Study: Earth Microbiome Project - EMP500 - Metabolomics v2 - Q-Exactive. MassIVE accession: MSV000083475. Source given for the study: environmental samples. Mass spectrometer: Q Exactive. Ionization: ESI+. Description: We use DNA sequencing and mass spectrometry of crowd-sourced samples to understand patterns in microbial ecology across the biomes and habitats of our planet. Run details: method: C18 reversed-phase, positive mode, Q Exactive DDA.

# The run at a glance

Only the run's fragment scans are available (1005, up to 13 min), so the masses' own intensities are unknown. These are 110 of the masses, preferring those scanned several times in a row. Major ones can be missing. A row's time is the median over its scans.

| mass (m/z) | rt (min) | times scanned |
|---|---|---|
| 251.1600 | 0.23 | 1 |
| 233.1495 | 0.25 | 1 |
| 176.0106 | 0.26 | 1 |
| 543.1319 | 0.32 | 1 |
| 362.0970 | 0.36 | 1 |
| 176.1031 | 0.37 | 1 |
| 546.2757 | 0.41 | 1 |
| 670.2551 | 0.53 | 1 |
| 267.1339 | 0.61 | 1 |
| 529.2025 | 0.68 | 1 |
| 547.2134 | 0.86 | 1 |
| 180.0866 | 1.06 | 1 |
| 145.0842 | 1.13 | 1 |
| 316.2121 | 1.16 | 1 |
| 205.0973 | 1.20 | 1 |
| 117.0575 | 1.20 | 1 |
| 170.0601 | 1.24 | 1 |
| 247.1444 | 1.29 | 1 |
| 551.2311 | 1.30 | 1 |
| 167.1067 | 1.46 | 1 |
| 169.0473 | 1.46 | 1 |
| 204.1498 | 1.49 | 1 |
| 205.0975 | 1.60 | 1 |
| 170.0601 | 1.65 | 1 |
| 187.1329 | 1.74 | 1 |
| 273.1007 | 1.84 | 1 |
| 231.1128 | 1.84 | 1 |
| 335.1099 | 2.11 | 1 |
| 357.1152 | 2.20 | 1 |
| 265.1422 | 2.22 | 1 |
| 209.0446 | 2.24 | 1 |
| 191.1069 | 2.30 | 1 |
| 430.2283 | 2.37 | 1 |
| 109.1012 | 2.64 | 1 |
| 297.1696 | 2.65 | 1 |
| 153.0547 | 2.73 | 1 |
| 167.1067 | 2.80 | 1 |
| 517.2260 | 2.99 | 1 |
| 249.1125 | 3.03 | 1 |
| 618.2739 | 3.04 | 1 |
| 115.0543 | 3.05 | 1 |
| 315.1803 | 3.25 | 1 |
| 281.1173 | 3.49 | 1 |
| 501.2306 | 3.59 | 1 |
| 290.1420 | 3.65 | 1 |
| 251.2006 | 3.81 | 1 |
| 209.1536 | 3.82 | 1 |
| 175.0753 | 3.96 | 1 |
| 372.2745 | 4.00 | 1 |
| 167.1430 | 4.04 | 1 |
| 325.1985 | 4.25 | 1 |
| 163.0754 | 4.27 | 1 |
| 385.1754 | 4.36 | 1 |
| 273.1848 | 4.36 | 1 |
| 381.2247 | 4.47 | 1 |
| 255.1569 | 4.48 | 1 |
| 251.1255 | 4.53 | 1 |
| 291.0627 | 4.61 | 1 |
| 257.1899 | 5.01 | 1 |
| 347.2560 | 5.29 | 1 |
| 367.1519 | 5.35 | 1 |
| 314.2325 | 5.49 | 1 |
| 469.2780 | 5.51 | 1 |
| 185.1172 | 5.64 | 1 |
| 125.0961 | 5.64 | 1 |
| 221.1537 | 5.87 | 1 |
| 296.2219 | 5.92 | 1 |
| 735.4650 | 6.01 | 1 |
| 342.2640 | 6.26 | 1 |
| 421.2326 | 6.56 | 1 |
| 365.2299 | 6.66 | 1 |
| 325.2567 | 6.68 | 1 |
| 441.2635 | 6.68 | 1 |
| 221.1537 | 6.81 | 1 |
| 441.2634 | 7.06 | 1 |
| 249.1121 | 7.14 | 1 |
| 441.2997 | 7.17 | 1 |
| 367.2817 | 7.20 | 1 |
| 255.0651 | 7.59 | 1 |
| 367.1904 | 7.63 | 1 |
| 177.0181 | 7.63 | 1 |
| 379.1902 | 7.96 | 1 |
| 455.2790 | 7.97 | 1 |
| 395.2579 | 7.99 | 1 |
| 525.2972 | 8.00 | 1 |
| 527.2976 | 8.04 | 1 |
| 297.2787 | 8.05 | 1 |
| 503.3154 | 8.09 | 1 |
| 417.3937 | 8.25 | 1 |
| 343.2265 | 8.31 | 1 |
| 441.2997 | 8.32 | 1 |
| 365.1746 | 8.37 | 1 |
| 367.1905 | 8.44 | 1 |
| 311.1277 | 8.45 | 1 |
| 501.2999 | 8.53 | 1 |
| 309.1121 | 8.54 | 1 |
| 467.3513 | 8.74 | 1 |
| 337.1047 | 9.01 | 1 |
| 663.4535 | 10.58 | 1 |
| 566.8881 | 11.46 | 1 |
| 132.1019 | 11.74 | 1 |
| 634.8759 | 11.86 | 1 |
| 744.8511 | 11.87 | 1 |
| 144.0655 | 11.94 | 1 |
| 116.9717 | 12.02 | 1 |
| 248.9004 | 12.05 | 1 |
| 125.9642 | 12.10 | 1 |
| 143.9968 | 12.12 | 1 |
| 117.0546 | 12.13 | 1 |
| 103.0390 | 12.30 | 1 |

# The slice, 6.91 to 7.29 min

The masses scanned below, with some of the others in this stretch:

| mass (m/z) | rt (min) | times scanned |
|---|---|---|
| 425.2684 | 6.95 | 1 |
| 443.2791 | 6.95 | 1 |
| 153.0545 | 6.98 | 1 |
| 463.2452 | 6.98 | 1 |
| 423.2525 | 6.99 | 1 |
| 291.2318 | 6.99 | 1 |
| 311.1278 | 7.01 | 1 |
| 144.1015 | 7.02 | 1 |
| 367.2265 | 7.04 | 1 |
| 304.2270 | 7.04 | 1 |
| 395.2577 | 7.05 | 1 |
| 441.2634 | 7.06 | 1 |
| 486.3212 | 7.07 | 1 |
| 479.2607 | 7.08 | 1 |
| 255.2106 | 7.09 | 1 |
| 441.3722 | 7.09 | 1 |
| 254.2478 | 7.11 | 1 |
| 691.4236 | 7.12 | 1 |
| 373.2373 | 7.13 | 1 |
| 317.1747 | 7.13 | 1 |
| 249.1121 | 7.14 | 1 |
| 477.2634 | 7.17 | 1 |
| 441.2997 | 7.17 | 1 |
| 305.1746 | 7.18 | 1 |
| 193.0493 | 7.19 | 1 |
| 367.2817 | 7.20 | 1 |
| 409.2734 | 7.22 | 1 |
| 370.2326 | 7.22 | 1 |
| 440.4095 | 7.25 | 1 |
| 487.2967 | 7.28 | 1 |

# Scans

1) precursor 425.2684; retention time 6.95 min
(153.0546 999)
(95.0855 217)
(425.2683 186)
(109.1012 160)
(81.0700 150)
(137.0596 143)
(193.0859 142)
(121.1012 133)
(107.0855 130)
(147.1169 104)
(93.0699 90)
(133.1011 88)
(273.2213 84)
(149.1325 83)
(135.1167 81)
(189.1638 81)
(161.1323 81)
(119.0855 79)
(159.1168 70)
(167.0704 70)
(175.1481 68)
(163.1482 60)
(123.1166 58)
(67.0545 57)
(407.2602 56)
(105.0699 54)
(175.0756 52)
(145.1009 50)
The ion is C27H37O4+.

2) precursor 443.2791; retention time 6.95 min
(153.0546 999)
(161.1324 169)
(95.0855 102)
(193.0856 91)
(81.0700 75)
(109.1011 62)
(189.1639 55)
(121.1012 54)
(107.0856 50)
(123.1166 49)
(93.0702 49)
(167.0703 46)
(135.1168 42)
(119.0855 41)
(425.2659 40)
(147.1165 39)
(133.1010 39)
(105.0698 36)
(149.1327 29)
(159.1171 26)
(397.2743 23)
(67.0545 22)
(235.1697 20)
The ion is C27H39O5+.

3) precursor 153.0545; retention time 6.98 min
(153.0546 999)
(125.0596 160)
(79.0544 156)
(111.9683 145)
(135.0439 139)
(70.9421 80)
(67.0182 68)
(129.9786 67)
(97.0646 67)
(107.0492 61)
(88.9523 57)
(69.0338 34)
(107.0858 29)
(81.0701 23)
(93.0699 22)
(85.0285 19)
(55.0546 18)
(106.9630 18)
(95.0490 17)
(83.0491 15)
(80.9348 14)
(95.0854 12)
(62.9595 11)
The ion is C8H9O3+.

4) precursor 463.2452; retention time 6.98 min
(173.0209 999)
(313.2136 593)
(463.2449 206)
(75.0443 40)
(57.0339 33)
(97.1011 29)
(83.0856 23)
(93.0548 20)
The ion is C27H36NaO5+. Another ion of the same compound would help confirm this.

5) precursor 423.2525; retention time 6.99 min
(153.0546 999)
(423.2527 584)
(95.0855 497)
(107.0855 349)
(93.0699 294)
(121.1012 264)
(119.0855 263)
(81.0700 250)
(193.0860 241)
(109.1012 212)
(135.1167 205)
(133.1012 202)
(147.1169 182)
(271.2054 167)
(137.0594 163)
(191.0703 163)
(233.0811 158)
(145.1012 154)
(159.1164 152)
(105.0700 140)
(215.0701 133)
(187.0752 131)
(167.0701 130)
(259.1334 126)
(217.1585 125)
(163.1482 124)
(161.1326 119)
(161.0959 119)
Tentative composition C27H35O4+.

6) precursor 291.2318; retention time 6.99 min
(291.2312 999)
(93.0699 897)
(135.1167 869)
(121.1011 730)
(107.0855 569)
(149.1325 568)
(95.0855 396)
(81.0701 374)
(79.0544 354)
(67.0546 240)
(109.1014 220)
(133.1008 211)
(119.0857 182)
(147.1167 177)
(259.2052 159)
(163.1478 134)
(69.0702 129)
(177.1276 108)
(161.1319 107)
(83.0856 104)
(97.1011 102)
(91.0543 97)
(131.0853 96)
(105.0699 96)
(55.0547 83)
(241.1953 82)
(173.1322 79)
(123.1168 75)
The ion is C19H31O2+. Class: Fatty Acyls.

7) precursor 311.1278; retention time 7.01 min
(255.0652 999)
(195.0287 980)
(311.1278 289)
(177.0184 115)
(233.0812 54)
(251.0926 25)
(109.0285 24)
The ion is C19H19O4+. Possibly formed in the source.

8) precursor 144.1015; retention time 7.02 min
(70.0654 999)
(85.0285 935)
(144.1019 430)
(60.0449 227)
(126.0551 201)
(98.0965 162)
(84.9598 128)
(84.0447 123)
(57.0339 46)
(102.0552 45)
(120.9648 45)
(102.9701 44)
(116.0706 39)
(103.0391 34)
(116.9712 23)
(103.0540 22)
The ion is C7H14NO2+. Possibly formed in the source.

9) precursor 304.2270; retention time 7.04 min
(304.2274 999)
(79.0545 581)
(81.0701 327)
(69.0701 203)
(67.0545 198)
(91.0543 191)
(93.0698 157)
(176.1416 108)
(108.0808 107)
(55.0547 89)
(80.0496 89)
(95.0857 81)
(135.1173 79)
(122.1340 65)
The ion is C19H30NO2+.

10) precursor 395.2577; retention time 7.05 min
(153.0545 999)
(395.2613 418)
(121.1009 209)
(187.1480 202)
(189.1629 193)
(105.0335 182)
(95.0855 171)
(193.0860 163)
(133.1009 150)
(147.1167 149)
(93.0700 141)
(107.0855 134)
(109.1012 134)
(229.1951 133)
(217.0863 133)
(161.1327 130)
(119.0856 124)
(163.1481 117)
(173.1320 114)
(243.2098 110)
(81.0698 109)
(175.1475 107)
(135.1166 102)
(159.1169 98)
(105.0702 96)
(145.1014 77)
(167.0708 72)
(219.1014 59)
The ion is C26H35O3+.

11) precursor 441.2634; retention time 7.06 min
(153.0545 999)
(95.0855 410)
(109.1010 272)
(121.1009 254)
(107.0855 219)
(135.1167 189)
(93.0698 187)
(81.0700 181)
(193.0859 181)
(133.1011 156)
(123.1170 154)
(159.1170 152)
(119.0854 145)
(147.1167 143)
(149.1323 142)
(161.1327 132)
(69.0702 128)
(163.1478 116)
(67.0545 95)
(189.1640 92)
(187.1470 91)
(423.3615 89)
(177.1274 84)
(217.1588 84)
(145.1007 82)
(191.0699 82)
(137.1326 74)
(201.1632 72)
The ion is C27H37O5+.

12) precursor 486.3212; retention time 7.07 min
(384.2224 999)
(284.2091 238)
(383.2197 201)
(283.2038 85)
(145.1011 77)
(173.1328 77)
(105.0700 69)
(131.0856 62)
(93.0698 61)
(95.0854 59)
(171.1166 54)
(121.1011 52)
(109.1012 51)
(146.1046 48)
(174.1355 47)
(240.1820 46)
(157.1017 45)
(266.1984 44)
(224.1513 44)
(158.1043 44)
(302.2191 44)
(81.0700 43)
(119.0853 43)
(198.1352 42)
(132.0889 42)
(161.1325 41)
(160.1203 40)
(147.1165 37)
Small ions: 173.1328 C13H17+, 145.1011 C11H13+, 131.0856 C10H11+, 105.0700 C8H9+, 93.0698 C7H9+. No formula scored well. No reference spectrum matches.

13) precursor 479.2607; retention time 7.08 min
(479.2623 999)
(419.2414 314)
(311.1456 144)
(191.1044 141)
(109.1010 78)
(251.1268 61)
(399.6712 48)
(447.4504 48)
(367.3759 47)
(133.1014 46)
Ion C24H40NaO8+, likely [M+Na]+ of C24H40O8; structure open.

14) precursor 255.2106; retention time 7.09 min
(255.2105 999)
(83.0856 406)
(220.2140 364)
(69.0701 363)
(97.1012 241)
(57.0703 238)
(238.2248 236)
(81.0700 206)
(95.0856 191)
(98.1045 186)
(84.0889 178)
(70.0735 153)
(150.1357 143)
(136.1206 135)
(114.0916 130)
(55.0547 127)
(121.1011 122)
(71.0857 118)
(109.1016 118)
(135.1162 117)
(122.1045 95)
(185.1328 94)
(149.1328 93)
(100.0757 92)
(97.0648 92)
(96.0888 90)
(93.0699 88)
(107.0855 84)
Tentative composition C19H27+.
Chance of each structure for C19H30O2 [M+H-2H2O]+: androst-5-en-3beta,17beta-diol, CC12CCC(O)CC1=CCC1C2CCC2(C)C(O)CCC12, p=0.28 | something else, p=0.72

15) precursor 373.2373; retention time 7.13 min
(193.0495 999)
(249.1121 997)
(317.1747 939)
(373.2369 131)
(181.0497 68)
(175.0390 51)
The ion is C23H33O4+.

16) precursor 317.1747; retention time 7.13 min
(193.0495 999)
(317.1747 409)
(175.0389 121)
The ion is C19H25O4+.

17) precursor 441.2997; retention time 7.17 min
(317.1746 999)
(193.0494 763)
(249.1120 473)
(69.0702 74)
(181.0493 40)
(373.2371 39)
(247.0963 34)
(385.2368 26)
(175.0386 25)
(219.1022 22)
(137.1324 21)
The ion is C28H41O4+.

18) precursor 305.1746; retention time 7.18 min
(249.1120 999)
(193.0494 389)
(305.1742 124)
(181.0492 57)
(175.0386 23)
The ion is C18H25O4+.

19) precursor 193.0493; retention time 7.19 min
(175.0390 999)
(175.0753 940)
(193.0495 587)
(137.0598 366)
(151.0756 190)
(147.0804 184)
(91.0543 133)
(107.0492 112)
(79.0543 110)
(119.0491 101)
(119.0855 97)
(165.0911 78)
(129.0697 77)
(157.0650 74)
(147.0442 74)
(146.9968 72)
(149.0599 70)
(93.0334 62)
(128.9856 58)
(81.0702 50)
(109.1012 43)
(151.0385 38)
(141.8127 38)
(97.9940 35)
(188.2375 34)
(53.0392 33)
Precursor loses H2O to 175.0390, C2H2O3 to 119.0491, C3H2O3 to 107.0492. Ion C10H9O4+, likely [M+H]+ of C10H8O4; structure open.

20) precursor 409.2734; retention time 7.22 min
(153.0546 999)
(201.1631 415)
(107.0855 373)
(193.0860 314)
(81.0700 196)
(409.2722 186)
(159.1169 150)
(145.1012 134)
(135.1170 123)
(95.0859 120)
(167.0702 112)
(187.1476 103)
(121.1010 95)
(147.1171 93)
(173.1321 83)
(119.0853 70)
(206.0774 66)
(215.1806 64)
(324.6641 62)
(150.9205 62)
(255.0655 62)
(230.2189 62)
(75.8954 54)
The ion is C27H37O3+.

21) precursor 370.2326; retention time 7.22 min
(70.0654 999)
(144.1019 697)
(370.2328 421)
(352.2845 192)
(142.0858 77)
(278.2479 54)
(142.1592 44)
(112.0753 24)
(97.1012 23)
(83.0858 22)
Small ions: 144.1019 C7H14NO2+, 70.0654 C4H8N+. Possible markers: 70.0654 (proline immonium). Tentative formulas, best first: C18H32N3O5+ 0.12. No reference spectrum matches.

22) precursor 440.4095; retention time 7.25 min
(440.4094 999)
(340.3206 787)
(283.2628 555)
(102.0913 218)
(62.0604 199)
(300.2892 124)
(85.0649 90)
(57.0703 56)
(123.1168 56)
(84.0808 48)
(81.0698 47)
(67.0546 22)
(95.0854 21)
Ion C27H54NO3+, likely [M+H]+ of C27H53NO3; structure open.
Chance of each structure for C27H53NO3 [M+H]+: CCCCCCCCCCCCCCCC(=O)OCCN1C(C)(C)CC(O)CC1(C)C (in silico), p=0.20 | something else, p=0.80

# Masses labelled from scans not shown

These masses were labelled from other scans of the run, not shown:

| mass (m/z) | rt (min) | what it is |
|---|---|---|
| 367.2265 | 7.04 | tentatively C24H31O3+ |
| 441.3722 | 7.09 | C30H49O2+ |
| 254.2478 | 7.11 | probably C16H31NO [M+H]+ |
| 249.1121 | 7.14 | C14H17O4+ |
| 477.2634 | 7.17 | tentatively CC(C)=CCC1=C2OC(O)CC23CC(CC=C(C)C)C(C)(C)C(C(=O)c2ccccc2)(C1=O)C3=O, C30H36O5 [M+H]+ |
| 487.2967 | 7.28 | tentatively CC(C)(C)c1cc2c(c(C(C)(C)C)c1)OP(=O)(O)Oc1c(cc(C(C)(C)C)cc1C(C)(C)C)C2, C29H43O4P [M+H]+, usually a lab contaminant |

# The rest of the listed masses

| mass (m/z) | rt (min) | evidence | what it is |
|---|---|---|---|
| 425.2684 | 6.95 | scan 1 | C27H37O4+ |
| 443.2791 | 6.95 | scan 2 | C27H39O5+ |
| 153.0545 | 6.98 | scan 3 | C8H9O3+ |
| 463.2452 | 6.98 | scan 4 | probably C27H36NaO5+ |
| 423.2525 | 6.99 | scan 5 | tentatively C27H35O4+ |
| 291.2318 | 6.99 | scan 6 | C19H31O2+ |
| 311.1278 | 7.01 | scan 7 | probably C19H19O4+ |
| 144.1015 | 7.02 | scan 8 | probably C7H14NO2+ |
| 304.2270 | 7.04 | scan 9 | C19H30NO2+ |
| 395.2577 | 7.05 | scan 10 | C26H35O3+ |
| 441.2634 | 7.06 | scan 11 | C27H37O5+ |
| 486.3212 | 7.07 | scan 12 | not assigned |
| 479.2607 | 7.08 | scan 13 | probably C24H40O8 [M+Na]+ |
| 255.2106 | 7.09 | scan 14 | tentatively C19H27+ |
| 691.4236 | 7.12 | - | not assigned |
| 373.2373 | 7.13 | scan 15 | C23H33O4+ |
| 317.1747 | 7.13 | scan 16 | C19H25O4+ |
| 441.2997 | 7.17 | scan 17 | C28H41O4+ |
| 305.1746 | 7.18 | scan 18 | C18H25O4+ |
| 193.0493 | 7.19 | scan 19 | probably C10H8O4 [M+H]+ |
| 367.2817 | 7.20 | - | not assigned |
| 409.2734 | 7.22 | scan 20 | C27H37O3+ |
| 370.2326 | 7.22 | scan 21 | not assigned |
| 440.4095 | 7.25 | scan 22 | probably C27H53NO3 [M+H]+ |